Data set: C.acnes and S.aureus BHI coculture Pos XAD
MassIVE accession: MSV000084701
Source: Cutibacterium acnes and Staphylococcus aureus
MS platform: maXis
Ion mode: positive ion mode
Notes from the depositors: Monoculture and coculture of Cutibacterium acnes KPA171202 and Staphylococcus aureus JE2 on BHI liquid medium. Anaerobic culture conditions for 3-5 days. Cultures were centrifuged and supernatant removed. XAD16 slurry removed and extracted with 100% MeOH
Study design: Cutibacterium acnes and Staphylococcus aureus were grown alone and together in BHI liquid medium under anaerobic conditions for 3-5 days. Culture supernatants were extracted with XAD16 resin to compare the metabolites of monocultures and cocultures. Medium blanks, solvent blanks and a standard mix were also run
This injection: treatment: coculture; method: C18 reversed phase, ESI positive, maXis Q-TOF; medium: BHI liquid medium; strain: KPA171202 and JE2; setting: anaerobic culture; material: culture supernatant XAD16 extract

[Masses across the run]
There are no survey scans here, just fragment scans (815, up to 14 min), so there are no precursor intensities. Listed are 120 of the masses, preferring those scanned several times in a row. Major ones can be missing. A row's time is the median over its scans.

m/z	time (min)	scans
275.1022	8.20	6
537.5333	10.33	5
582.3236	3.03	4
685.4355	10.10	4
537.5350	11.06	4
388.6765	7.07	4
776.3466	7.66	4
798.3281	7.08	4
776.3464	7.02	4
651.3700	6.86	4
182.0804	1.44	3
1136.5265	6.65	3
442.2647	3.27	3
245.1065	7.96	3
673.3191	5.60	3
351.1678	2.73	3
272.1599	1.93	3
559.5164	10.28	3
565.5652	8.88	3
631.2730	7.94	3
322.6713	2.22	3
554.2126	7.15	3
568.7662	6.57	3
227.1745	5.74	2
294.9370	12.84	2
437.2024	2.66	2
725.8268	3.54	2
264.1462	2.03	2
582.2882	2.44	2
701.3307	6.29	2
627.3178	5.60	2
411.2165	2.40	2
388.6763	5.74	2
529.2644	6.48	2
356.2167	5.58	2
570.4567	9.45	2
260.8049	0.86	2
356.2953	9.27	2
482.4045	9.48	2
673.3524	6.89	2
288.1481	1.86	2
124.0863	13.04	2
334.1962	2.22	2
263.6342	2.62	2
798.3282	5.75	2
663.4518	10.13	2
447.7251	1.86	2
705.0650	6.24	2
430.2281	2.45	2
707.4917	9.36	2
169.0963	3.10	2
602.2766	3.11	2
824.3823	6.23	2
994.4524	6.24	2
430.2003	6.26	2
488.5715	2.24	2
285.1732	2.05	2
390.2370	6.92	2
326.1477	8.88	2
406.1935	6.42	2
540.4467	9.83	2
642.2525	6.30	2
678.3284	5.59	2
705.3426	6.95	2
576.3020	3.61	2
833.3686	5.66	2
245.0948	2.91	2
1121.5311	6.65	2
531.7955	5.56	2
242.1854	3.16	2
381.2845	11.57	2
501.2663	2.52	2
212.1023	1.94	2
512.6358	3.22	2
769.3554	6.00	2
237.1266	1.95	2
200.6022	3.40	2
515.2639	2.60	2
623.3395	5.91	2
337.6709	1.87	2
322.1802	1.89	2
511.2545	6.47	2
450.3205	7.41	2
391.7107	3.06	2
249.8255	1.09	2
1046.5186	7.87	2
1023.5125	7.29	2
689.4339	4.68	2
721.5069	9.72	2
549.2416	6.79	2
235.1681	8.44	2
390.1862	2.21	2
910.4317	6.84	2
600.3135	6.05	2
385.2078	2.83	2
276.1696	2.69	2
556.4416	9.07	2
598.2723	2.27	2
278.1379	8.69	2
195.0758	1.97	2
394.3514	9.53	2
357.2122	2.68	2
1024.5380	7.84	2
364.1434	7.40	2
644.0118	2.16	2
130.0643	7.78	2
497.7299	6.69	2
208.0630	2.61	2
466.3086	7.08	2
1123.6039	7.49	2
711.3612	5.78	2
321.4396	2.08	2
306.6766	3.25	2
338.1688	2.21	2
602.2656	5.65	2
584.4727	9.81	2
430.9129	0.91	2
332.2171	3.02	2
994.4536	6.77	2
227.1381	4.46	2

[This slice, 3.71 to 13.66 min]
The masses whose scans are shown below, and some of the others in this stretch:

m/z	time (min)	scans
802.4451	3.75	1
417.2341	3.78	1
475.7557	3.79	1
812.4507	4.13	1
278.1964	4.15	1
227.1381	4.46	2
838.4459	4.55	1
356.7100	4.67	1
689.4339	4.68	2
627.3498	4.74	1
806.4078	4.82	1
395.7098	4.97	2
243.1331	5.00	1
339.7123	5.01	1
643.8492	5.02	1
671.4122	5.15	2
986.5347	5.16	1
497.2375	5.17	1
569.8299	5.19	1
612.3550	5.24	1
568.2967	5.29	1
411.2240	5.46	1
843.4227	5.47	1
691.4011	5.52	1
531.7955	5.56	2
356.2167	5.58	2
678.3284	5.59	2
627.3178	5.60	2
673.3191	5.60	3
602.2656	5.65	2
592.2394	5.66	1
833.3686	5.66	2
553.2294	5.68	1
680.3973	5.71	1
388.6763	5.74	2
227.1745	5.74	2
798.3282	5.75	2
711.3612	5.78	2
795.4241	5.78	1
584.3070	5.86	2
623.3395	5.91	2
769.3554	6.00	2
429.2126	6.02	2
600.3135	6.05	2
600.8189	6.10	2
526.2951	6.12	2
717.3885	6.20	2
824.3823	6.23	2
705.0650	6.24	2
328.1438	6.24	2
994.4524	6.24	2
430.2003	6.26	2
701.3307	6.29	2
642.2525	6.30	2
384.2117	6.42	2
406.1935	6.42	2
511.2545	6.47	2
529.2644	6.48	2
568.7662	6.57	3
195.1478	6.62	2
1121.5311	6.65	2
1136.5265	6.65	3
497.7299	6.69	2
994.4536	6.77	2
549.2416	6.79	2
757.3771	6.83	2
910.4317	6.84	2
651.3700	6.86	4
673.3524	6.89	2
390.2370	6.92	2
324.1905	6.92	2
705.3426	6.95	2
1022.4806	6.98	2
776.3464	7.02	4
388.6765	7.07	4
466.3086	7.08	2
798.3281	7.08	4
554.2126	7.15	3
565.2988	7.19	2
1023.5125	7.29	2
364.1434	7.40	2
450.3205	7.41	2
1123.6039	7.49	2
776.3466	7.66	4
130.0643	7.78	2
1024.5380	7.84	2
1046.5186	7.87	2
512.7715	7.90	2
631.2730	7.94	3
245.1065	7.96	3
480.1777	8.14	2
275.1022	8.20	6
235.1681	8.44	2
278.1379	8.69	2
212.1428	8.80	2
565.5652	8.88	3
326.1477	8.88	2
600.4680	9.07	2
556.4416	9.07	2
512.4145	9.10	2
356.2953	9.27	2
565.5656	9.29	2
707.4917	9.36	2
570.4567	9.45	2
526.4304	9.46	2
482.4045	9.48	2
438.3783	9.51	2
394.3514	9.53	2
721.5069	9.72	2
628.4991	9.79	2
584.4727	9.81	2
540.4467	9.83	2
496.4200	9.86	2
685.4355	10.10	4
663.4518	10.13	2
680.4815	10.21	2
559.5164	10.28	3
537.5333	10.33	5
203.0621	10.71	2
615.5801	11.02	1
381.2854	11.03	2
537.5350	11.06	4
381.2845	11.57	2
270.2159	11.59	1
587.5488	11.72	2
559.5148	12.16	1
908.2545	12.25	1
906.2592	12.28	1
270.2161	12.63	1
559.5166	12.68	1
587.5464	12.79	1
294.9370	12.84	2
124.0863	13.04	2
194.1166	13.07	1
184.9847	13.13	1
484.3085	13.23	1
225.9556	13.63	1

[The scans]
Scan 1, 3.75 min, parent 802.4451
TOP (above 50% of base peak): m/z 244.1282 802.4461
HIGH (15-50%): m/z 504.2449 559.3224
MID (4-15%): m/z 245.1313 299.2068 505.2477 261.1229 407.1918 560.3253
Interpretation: [M+H]+ of C38H59N9O10; a weak lead is CC(NC(=O)C(N)CCCCN)C(=O)NC(C(=O)N1CCCC1C(=O)NC(Cc1ccc(O)cc1)C(=O)N1CCCC1C(=O)NC(CCC(N)=O)C(=O)O)C(C)C or something close to it. Estimated probability 0.52.

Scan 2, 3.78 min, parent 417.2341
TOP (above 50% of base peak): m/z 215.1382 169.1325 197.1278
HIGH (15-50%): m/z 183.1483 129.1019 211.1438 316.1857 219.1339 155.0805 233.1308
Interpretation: No confident formula. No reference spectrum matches.

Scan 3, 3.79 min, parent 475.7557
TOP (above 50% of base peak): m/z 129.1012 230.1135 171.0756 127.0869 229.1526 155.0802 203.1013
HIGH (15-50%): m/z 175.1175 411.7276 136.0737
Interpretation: Fragments with one fitting formula: 171.0756 C7H11N2O3+, 127.0869 C6H11N2O+. No confident formula. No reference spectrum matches.

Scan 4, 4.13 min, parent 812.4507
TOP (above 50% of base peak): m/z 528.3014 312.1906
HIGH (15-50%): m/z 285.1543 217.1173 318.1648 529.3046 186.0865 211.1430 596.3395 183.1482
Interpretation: Ion C36H62N9O12+, likely [M+H]+ of C36H61N9O12; structure open. Estimated probability 0.80.

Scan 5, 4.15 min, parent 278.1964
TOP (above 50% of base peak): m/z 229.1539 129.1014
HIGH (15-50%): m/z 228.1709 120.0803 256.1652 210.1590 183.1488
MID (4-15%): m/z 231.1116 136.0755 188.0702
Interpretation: No confident formula. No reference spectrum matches.

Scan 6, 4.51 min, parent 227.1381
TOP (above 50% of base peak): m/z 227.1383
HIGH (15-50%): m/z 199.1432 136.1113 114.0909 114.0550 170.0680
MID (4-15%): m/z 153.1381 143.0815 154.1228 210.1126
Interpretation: Losses from the precursor: NH3 to 210.1126, CO to 199.1432, C2H2O3 to 153.1381. Peaks explained: 199.1432 C10H19N2O2+, 136.1113 C9H14N+, 114.0909 C6H12NO+, 114.0550 C5H8NO2+. [M+H]+ of C11H18N2O3; a weak lead is cyclo(L-Leu-L-4-Hyp), CC(C)CC1NC(=O)C2CC(O)CN2C1=O or something close to it. Estimated probability 0.57. Class: Carboxylic acids and derivatives.
Structure candidates for C11H18N2O3 [M+H]+, most likely first:
  cyclo(L-Leu-L-4-Hyp), CC(C)CC1NC(=O)C2CC(O)CN2C1=O (0.14)
  CCC(C)C1NC(=O)C2CC(O)CN2C1=O (0.06)
  something else (0.80)

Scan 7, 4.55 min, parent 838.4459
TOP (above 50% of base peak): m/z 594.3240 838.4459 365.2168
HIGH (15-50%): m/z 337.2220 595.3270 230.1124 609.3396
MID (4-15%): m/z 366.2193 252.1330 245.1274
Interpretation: Fragments: 252.1330 C12H18N3O3+, 245.1274 C14H17N2O2+, 230.1124 C9H16N3O4+. [M+H]+ of C41H59N9O10; a weak lead is CCC(C)C(NC(=O)C1CCCN1C(=O)CNC(=O)C1CCCN1C(=O)C(Cc1ccccc1)NC(=O)C1CCCN1)C(=O)N1CCCC1C(=O)NC(CC(N)=O)C(=O)O or something close to it. Estimated probability 0.52. Class: Peptidomimetics.

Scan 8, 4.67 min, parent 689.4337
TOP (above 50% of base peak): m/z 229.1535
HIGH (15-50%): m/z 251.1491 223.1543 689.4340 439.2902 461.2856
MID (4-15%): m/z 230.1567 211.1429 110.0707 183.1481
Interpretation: [M+H]+ of C34H56N8O7; a weak lead is CC(C)CC(NC(=O)C1CCCN1C(=O)C(CC(C)C)NC(=O)C1CCCN1C(=O)C(CC(C)C)NC(=O)C(N)Cc1cnc[nH]1)C(=O)O or something close to it. Estimated probability 0.51.
Structure candidates for C34H56N8O7 [M+H]+, most likely first:
  CC(C)CC(NC(=O)C1CCCN1C(=O)C(CC(C)C)NC(=O)C1CCCN1C(=O)C(CC(C)C)NC(=O)C(N)Cc1cnc[nH]1)C(=O)O (0.31)
  CC(C)CC(N)C(=O)NC(Cc1cnc[nH]1)C(=O)NC(CC(C)C)C(=O)N1CCCC1C(=O)NC(CC(C)C)C(=O)N1CCCC1C(=O)O (0.04)
  something else (0.65)

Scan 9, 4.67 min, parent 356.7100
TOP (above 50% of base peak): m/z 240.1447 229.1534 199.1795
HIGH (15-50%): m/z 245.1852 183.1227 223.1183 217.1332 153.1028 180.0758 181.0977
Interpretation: No confident formula. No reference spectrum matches.

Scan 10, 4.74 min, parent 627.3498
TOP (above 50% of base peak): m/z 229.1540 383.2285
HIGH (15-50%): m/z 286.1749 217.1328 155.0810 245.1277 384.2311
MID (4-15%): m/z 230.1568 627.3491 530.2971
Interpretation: [M+H]+ of C32H46N6O7; probably Isoleucine, L-prolyl-phenylalanyl-prolylglycyl-prolyl-, CCC(C)C(NC(=O)C1CCCN1C(=O)CNC(=O)C1CCCN1C(=O)C(Cc1ccccc1)NC(=O)C1CCCN1)C(=O)O or a near isomer. Estimated probability 0.71. Class: Polypeptides.

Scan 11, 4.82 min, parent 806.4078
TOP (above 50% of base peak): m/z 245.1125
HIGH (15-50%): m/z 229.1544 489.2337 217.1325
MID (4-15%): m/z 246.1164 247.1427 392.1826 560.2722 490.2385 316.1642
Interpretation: Fragment formulas: 489.2337 C24H33N4O7+, 229.1544 C11H21N2O3+. [M+H]+ of C41H55N7O10; a weak lead is CC(NC(=O)C(NC(=O)C(N)Cc1ccccc1)C(C)C)C(=O)N1CCCC1C(=O)NC(Cc1ccccc1)C(=O)N1CCCC1C(=O)NC(CCC(=O)O)C(=O)O or something close to it. Estimated probability 0.59. Class: Carboxylic acids and derivatives.

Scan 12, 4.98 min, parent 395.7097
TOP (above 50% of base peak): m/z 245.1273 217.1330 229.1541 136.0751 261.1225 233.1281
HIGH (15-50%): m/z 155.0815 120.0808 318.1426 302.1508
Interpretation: Fragments with one fitting formula: 120.0808 C8H10N+. No confident formula. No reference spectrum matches.

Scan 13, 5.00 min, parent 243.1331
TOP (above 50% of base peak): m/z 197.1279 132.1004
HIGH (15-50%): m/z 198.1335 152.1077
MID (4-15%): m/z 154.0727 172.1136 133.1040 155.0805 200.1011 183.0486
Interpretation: Losses from the precursor: CH2O2 to 197.1279. Ion formula C11H19N2O4+; adduct and structure open. A better scan would help confirm this.

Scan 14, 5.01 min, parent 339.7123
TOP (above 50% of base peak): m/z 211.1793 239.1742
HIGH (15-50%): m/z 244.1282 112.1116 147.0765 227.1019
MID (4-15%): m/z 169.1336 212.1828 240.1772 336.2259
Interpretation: Fragments with one fitting formula: 112.1116 C7H14N+. No confident formula. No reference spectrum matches.

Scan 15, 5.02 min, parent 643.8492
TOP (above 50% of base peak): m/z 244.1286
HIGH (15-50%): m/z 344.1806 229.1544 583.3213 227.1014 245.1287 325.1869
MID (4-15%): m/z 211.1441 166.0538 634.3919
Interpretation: No confident formula. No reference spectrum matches.

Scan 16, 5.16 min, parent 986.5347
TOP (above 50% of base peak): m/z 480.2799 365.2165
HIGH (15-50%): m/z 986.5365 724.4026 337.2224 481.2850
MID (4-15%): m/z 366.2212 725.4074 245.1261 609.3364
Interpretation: [M+H]+ of C51H71N9O11; a weak lead is CCC(C)C(NC(=O)C1CCCN1C(=O)CNC(=O)C1CCCN1C(=O)C(Cc1ccccc1)NC(=O)C1CCCN1C(=O)C(Cc1ccc(O)cc1)NC(=O)C(N)C(C)C)C(=O)N1CCCC1C(=O)O or something close to it. Estimated probability 0.53.

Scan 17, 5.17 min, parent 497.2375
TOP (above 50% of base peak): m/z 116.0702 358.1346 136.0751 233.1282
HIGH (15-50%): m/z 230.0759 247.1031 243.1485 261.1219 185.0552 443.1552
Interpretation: Fragments with one fitting formula: 116.0702 C5H10NO2+. No confident formula. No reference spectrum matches.

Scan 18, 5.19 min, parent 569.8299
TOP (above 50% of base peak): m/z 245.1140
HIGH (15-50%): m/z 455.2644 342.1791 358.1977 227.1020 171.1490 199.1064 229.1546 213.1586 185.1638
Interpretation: Fragments with one fitting formula: 171.1490 C9H19N2O+. No confident formula. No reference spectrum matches.

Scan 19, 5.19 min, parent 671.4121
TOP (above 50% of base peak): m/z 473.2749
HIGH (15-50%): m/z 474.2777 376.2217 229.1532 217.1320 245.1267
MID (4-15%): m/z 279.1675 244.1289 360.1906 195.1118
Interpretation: [M+H]+ of C35H54N6O7; a weak lead is CC(C)CC(NC(=O)C(Cc1ccccc1)NC(=O)C1CCCN1C(=O)C1CCCN1C(=O)C(NC(=O)C(N)C(C)C)C(C)C)C(=O)O or something close to it. Estimated probability 0.55. Class: Polypeptides.

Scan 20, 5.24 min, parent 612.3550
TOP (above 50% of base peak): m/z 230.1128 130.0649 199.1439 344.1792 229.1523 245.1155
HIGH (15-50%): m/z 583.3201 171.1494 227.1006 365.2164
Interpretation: Fragments with one fitting formula: 171.1494 C9H19N2O+, 130.0649 C9H8N+. No confident formula. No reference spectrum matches.

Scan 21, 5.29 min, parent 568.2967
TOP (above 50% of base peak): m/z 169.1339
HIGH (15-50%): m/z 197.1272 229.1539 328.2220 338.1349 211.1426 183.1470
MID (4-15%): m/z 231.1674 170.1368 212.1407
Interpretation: Ion C26H42N5O9+, likely [M+H]+ of C26H41N5O9; structure open. Estimated probability 0.78. Class: Polypeptides.

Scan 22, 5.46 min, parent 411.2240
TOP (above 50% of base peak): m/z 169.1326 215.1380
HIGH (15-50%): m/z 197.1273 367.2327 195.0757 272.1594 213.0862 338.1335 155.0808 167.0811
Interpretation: Losses from the precursor: CO2 to 367.2327. No confident formula. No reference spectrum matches.

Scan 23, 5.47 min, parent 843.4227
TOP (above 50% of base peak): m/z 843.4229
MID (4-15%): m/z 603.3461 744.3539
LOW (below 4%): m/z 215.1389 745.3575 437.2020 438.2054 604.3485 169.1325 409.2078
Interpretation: Ion C38H60N8NaO12+, likely [M+Na]+ of C38H60N8O12; structure open. This ion alone may not settle the call. Estimated probability 0.83.

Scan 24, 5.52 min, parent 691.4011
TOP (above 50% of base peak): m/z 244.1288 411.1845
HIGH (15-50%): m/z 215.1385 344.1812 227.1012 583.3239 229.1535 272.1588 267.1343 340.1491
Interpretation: No confident formula. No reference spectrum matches.

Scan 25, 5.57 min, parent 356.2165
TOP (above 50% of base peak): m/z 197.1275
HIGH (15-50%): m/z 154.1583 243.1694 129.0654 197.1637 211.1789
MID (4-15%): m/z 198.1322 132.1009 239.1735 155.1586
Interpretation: Ion formula probably C17H30N3O5+. Estimated probability 0.66.

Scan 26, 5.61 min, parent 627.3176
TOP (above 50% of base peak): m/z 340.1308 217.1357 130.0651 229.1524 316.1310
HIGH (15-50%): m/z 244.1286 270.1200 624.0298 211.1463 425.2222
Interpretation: Fragments with one fitting formula: 130.0651 C9H8N+. No confident formula. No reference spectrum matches.

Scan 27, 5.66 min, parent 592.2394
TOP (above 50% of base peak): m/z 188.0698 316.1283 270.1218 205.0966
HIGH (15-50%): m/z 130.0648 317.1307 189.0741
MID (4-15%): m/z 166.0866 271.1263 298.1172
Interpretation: Ion formula probably C30H34N5O8+. Estimated probability 0.57.
Structure candidates, most likely first:
  O=C(O)CCC(NC(=O)C(Cc1c[nH]c2ccccc12)NC(=O)C1CCC(=O)N1)C(=O)NC(Cc1ccccc1)C(=O)O as [M+H]+ (in silico) (0.06)
  NC(CCC(=O)O)C(=O)NC(Cc1c[nH]c2ccccc12)C(=O)NC(CCC(=O)O)C(=O)NC(Cc1ccccc1)C(=O)O as [M+H-H2O]+ (in silico) (0.04)
  something else (0.90)

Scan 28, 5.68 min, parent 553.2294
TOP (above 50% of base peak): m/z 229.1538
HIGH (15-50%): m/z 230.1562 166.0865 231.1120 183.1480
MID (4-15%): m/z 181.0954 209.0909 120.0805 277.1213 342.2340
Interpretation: Fragments with one fitting formula: 166.0865 C9H12NO2+, 120.0805 C8H10N+. No confident formula. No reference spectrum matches.

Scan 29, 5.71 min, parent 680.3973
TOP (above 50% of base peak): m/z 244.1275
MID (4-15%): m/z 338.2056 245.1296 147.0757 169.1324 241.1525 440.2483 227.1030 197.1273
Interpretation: Ion C32H54N7O9+, likely [M+H]+ of C32H53N7O9; structure open. Estimated probability 0.83.

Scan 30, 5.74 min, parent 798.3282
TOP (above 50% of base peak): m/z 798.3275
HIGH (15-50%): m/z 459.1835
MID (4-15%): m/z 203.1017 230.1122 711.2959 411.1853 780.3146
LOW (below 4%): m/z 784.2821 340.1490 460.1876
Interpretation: Losses from the precursor: H2O to 780.3146. Ion formula probably C35H49N7NaO13+. Estimated probability 0.51.

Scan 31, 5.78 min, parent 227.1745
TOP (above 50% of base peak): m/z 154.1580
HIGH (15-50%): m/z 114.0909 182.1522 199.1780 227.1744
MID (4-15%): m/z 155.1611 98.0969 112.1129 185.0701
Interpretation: Losses from the precursor: CH3NO to 182.1522. Ion formula probably C12H23N2O2+. This spectrum alone may not be enough to confirm it. Estimated probability 0.82.
Structure candidates for C12H22N2O2 [M+H]+, most likely first:
  Cyclo(L-leucyl-leucyl), CC(C)CC1NC(=O)C(CC(C)C)NC1=O (0.35)
  Cyclo-(Leu-Ile), CCC(C)C1N=C(O)C(CC(C)C)N=C1O (0.04)
  cyclo(L-isoleucyl-isoleucyl), CCC(C)C1NC(=O)C(C(C)CC)NC1=O (0.03)
  something else (0.58)

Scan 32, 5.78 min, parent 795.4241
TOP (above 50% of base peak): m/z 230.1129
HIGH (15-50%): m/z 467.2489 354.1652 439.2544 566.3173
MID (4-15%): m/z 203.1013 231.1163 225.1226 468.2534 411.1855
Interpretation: Fragment formulas: 225.1226 C11H17N2O3+, 203.1013 C8H15N2O4+. Ion C36H59N8O12+, likely [M+H]+ of C36H58N8O12; structure open. Estimated probability 0.79.
Structure candidates for C36H58N8O12 [M+H]+, most likely first:
  CCC(C)C(NC(=O)C(CCC(=O)O)NC(=O)C(CC(C)C)NC(=O)C1CCC(=O)N1)C(=O)NC(C(=O)N1CCCC1C(=O)NC(CC(N)=O)C(=O)O)C(C)C (in silico) (0.08)
  CCC(C)C(NC(=O)C1CCC(=O)N1)C(=O)NC(CCC(=O)O)C(=O)NC(C(=O)NC(C(=O)N1CCCC1C(=O)NC(CC(N)=O)C(=O)O)C(C)C)C(C)CC (in silico) (0.03)
  something else (0.89)

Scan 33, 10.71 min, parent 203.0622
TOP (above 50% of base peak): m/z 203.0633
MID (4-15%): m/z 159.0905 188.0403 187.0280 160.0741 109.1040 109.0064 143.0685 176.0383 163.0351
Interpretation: Ion formula C11H11N2S+; adduct and structure open. A better scan would help confirm this.

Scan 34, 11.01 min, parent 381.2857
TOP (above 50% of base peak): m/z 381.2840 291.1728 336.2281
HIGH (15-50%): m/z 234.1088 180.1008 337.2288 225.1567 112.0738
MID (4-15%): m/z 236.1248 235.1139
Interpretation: Losses from the precursor: C2H7N to 336.2281. No confident formula. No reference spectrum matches.

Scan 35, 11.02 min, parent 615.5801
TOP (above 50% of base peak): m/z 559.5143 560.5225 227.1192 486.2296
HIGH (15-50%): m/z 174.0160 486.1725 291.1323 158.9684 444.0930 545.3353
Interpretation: Ion formula C38H76N2NaO2+; adduct and structure open. This ion alone may not settle the call.

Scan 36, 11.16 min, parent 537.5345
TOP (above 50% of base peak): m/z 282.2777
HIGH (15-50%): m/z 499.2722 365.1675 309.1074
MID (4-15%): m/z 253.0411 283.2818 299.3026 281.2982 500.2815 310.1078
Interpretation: [M+H]+ of C34H68N2O2; probably N-[2-(hexadecanoylamino)ethyl]hexadecanamide, CCCCCCCCCCCCCCCC(=O)NCCNC(=O)CCCCCCCCCCCCCCC or a near isomer. Much of the strong signal is not assigned to this ion.

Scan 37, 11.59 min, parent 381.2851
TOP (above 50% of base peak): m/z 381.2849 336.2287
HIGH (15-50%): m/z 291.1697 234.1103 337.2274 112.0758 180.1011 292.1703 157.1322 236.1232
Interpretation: Losses from the precursor: C2H7N to 336.2287. Fragments: 336.2287 C18H30N3O3+, 180.1011 C10H14NO2+, 112.0758 C6H10NO+. Ion C20H37N4O3+, likely [M+H]+ of C20H36N4O3; structure open.

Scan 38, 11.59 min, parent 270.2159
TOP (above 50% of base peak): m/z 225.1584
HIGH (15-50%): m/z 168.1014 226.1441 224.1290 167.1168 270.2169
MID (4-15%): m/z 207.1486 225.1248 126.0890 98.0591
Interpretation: Losses from the precursor: C2H7N to 225.1584. Ion formula probably C14H28N3O2+. Estimated probability 0.86.

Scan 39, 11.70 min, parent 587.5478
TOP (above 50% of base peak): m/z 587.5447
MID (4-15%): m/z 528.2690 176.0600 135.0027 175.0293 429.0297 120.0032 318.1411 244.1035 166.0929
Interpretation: Ion formula probably C36H72N2NaO2+. This ion alone may not settle the call.

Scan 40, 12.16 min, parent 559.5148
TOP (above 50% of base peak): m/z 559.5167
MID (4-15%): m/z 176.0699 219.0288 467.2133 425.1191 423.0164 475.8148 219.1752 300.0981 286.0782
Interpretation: Ion formula probably C34H68N2NaO2+. This ion alone may not settle the call.

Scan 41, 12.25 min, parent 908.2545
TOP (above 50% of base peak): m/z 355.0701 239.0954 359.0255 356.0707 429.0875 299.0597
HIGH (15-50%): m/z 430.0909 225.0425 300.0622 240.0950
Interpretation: Likely siloxane background ion. Estimated probability 0.95.

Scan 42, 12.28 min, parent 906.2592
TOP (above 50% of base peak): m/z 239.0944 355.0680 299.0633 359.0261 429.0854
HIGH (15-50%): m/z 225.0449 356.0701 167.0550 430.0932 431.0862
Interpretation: Likely siloxane background ion. Estimated probability 0.95.

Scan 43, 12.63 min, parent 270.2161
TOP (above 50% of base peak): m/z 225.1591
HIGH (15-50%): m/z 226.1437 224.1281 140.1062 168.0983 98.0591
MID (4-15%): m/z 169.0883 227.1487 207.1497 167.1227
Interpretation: Losses from the precursor: C2H7N to 225.1591. Ion C14H28N3O2+, likely [M+H]+ of C14H27N3O2; structure open. A better scan would help confirm this. Estimated probability 0.77.

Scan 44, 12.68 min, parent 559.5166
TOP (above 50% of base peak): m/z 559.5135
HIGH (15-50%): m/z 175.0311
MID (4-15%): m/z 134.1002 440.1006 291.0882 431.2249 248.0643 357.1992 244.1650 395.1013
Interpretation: Ion formula C34H68N2NaO2+; adduct and structure open. This ion alone may not settle the call.

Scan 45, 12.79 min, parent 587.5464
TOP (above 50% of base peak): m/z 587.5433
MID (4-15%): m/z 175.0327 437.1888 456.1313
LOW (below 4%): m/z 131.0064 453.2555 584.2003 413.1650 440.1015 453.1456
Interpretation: Ion formula C36H72N2NaO2+; adduct and structure open. This ion alone may not settle the call.

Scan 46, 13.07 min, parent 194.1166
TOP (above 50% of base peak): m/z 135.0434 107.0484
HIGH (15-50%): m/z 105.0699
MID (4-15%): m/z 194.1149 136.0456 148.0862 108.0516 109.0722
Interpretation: Losses from the precursor: C3H9N to 135.0434. Ion formula C11H16NO2+; adduct and structure open. A better scan would help confirm this. Estimated probability 0.98.
Structure candidates for C11H16NO2 [M]+, most likely first:
  (4-carboxyphenyl)methyl-trimethylazanium, C[N+](C)(C)Cc1ccc(C(=O)O)cc1 (0.24)
  something else (0.76)

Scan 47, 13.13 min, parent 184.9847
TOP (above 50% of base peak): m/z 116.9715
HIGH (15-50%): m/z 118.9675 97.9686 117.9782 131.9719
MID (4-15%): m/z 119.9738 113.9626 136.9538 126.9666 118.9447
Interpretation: Likely inorganic or metal-containing ion. Estimated probability 0.80.

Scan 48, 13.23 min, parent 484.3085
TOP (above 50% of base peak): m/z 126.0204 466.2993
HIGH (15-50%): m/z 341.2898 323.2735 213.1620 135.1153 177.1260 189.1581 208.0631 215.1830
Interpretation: Losses from the precursor: H2O to 466.2993. Ion formula probably C26H46NO5S+. This ion alone may not settle the call.

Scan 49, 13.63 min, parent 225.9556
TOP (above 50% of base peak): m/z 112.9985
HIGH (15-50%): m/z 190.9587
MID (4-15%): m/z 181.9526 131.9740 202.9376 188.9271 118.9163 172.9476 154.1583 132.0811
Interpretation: Likely inorganic or metal-containing ion. Estimated probability 0.65.

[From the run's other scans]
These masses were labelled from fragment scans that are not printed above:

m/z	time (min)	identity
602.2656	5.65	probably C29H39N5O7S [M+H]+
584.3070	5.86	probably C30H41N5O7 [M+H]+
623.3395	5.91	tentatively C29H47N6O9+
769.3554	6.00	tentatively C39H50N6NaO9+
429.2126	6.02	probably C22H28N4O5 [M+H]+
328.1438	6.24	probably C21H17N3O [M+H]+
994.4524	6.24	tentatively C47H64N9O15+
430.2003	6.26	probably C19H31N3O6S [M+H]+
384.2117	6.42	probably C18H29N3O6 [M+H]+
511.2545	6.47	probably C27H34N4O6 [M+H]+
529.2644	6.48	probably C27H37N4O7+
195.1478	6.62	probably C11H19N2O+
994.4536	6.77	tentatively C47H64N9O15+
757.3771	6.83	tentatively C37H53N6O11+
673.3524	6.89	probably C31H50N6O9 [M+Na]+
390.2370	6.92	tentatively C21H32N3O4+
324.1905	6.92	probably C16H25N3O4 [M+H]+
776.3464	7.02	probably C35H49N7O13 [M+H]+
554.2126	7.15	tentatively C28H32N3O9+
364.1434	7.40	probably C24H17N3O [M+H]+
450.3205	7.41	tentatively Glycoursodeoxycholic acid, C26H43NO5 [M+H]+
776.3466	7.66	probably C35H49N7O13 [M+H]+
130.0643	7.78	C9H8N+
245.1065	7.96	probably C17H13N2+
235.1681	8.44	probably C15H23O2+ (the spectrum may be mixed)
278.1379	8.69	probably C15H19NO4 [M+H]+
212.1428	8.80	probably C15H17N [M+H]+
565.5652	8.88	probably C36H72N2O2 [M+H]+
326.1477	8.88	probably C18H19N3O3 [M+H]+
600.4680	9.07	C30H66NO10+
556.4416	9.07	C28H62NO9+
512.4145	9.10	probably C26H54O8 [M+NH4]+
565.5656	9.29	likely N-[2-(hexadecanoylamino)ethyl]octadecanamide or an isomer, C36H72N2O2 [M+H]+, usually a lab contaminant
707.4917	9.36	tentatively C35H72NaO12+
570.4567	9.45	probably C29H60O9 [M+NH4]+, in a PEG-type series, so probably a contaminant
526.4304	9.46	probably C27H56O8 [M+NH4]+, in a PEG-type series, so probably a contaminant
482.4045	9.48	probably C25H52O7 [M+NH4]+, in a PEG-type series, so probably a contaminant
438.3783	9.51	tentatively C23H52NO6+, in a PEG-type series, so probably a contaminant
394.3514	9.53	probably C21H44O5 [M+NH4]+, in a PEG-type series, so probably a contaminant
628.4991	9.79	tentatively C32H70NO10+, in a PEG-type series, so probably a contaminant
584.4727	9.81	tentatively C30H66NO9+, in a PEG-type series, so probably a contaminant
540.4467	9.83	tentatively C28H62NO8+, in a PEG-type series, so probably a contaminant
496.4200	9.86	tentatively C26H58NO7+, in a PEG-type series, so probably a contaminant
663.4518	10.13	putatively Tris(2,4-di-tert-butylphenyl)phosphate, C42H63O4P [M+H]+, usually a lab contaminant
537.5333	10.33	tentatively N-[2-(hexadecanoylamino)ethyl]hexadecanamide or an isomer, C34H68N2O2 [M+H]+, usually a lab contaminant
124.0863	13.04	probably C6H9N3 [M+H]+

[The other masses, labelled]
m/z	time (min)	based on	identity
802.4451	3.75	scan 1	tentatively CC(NC(=O)C(N)CCCCN)C(=O)NC(C(=O)N1CCCC1C(=O)NC(Cc1ccc(O)cc1)C(=O)N1CCCC1C(=O)NC(CCC(N)=O)C(=O)O)C(C)C or an isomer, C38H59N9O10 [M+H]+
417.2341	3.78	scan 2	unassigned
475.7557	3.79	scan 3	unassigned
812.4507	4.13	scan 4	probably C36H61N9O12 [M+H]+
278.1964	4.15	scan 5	unassigned
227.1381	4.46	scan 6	tentatively cyclo(L-Leu-L-4-Hyp) or an isomer, C11H18N2O3 [M+H]+
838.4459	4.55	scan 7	tentatively CCC(C)C(NC(=O)C1CCCN1C(=O)CNC(=O)C1CCCN1C(=O)C(Cc1ccccc1)NC(=O)C1CCCN1)C(=O)N1CCCC1C(=O)NC(CC(N)=O)C(=O)O or an isomer, C41H59N9O10 [M+H]+
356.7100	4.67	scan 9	unassigned
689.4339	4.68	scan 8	tentatively CC(C)CC(NC(=O)C1CCCN1C(=O)C(CC(C)C)NC(=O)C1CCCN1C(=O)C(CC(C)C)NC(=O)C(N)Cc1cnc[nH]1)C(=O)O or an isomer, C34H56N8O7 [M+H]+
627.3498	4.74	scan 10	likely Isoleucine, L-prolyl-phenylalanyl-prolylglycyl-prolyl- or an isomer, C32H46N6O7 [M+H]+
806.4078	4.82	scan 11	tentatively CC(NC(=O)C(NC(=O)C(N)Cc1ccccc1)C(C)C)C(=O)N1CCCC1C(=O)NC(Cc1ccccc1)C(=O)N1CCCC1C(=O)NC(CCC(=O)O)C(=O)O or an isomer, C41H55N7O10 [M+H]+
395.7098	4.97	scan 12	unassigned
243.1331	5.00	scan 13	probably C11H19N2O4+
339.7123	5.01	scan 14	unassigned
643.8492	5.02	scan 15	unassigned
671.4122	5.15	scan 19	tentatively CC(C)CC(NC(=O)C(Cc1ccccc1)NC(=O)C1CCCN1C(=O)C1CCCN1C(=O)C(NC(=O)C(N)C(C)C)C(C)C)C(=O)O or an isomer, C35H54N6O7 [M+H]+
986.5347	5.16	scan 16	tentatively CCC(C)C(NC(=O)C1CCCN1C(=O)CNC(=O)C1CCCN1C(=O)C(Cc1ccccc1)NC(=O)C1CCCN1C(=O)C(Cc1ccc(O)cc1)NC(=O)C(N)C(C)C)C(=O)N1CCCC1C(=O)O or an isomer, C51H71N9O11 [M+H]+
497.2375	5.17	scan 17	unassigned
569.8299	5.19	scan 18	unassigned
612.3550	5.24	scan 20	unassigned
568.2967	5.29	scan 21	probably C26H41N5O9 [M+H]+
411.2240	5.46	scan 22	unassigned
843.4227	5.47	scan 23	probably C38H60N8O12 [M+Na]+
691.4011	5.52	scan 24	unassigned
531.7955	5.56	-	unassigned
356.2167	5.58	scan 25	tentatively C17H30N3O5+
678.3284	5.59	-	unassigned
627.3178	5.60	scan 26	unassigned
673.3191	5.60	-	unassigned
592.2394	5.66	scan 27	tentatively C30H34N5O8+
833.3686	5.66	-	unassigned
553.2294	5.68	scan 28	unassigned
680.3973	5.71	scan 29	probably C32H53N7O9 [M+H]+
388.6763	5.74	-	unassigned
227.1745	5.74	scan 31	tentatively C12H23N2O2+
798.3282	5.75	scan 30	tentatively C35H49N7NaO13+
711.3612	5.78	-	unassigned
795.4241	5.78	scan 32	probably C36H58N8O12 [M+H]+
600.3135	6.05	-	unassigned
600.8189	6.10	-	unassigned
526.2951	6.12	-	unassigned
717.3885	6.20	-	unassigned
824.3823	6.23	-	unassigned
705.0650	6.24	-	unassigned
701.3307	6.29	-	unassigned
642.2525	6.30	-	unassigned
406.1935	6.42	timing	probably [M+Na]+ of the molecule that gives 384.2117 (C18H29N3O6)
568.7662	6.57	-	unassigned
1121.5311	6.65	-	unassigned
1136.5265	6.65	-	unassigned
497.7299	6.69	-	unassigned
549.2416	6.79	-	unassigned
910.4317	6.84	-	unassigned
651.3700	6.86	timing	probably [M+H]+ of the molecule that gives 673.3524 (C31H50N6O9)
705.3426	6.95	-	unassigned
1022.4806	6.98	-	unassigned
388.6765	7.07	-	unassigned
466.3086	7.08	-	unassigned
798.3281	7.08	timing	probably [M+Na]+ of the molecule that gives 776.3464 (C35H49N7O13)
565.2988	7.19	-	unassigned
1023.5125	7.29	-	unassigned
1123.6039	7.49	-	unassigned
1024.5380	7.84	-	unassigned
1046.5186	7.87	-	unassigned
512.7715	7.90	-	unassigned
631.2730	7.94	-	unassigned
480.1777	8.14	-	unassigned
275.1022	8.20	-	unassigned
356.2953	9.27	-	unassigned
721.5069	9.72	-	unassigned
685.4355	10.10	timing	probably [M+Na]+ of the molecule that gives 663.4518 (putatively Tris(2,4-di-tert-butylphenyl)phosphate), usually a lab contaminant
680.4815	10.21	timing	probably [M+NH4]+ of the molecule that gives 663.4518 (putatively Tris(2,4-di-tert-butylphenyl)phosphate), usually a lab contaminant
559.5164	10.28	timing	probably [M+Na]+ of the molecule that gives 537.5333 (tentatively N-[2-(hexadecanoylamino)ethyl]hexadecanamide or an isomer), usually a lab contaminant
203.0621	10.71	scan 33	probably C11H11N2S+
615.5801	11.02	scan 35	probably C38H76N2NaO2+
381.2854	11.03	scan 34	unassigned
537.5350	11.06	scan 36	likely N-[2-(hexadecanoylamino)ethyl]hexadecanamide or an isomer, C34H68N2O2 [M+H]+ (the spectrum may be mixed), usually a lab contaminant
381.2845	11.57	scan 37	probably C20H36N4O3 [M+H]+
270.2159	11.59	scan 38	tentatively C14H28N3O2+
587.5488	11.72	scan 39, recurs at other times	tentatively C36H72N2NaO2+ (perhaps background, or a peak's tail)
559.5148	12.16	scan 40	tentatively C34H68N2NaO2+
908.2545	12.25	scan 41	probably a siloxane background ion
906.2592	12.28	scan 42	probably a siloxane background ion
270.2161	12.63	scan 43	probably C14H27N3O2 [M+H]+
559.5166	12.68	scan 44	probably C34H68N2NaO2+
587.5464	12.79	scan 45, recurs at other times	probably C36H72N2NaO2+ (perhaps background, or a peak's tail)
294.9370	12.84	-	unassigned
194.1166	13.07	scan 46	probably C11H16NO2+
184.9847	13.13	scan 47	probably an inorganic or metal-containing ion
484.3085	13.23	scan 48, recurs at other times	tentatively C26H46NO5S+ (perhaps background, or a peak's tail)
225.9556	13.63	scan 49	probably an inorganic or metal-containing ion

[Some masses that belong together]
- At 6.42 min, 2 masses probably come from one molecule, C18H29N3O6: 384.2117 [M+H]+ and 406.1935 [M+Na]+.
- At 6.89 min, 2 masses probably come from one molecule, C31H50N6O9: 673.3524 [M+Na]+ and 651.3700 [M+H]+.
- At 7.02 min, 2 masses probably come from one molecule, C35H49N7O13: 776.3464 [M+H]+ and 798.3281 [M+Na]+.
- At 10.13 min, 3 masses probably come from one molecule, putatively Tris(2,4-di-tert-butylphenyl)phosphate (C42H63O4P), usually a lab contaminant: 663.4518 [M+H]+, 685.4355 [M+Na]+ and 680.4815 [M+NH4]+.
- At 10.33 min, 2 masses probably come from one molecule, tentatively N-[2-(hexadecanoylamino)ethyl]hexadecanamide or an isomer (C34H68N2O2), usually a lab contaminant: 537.5333 [M+H]+ and 559.5164 [M+Na]+.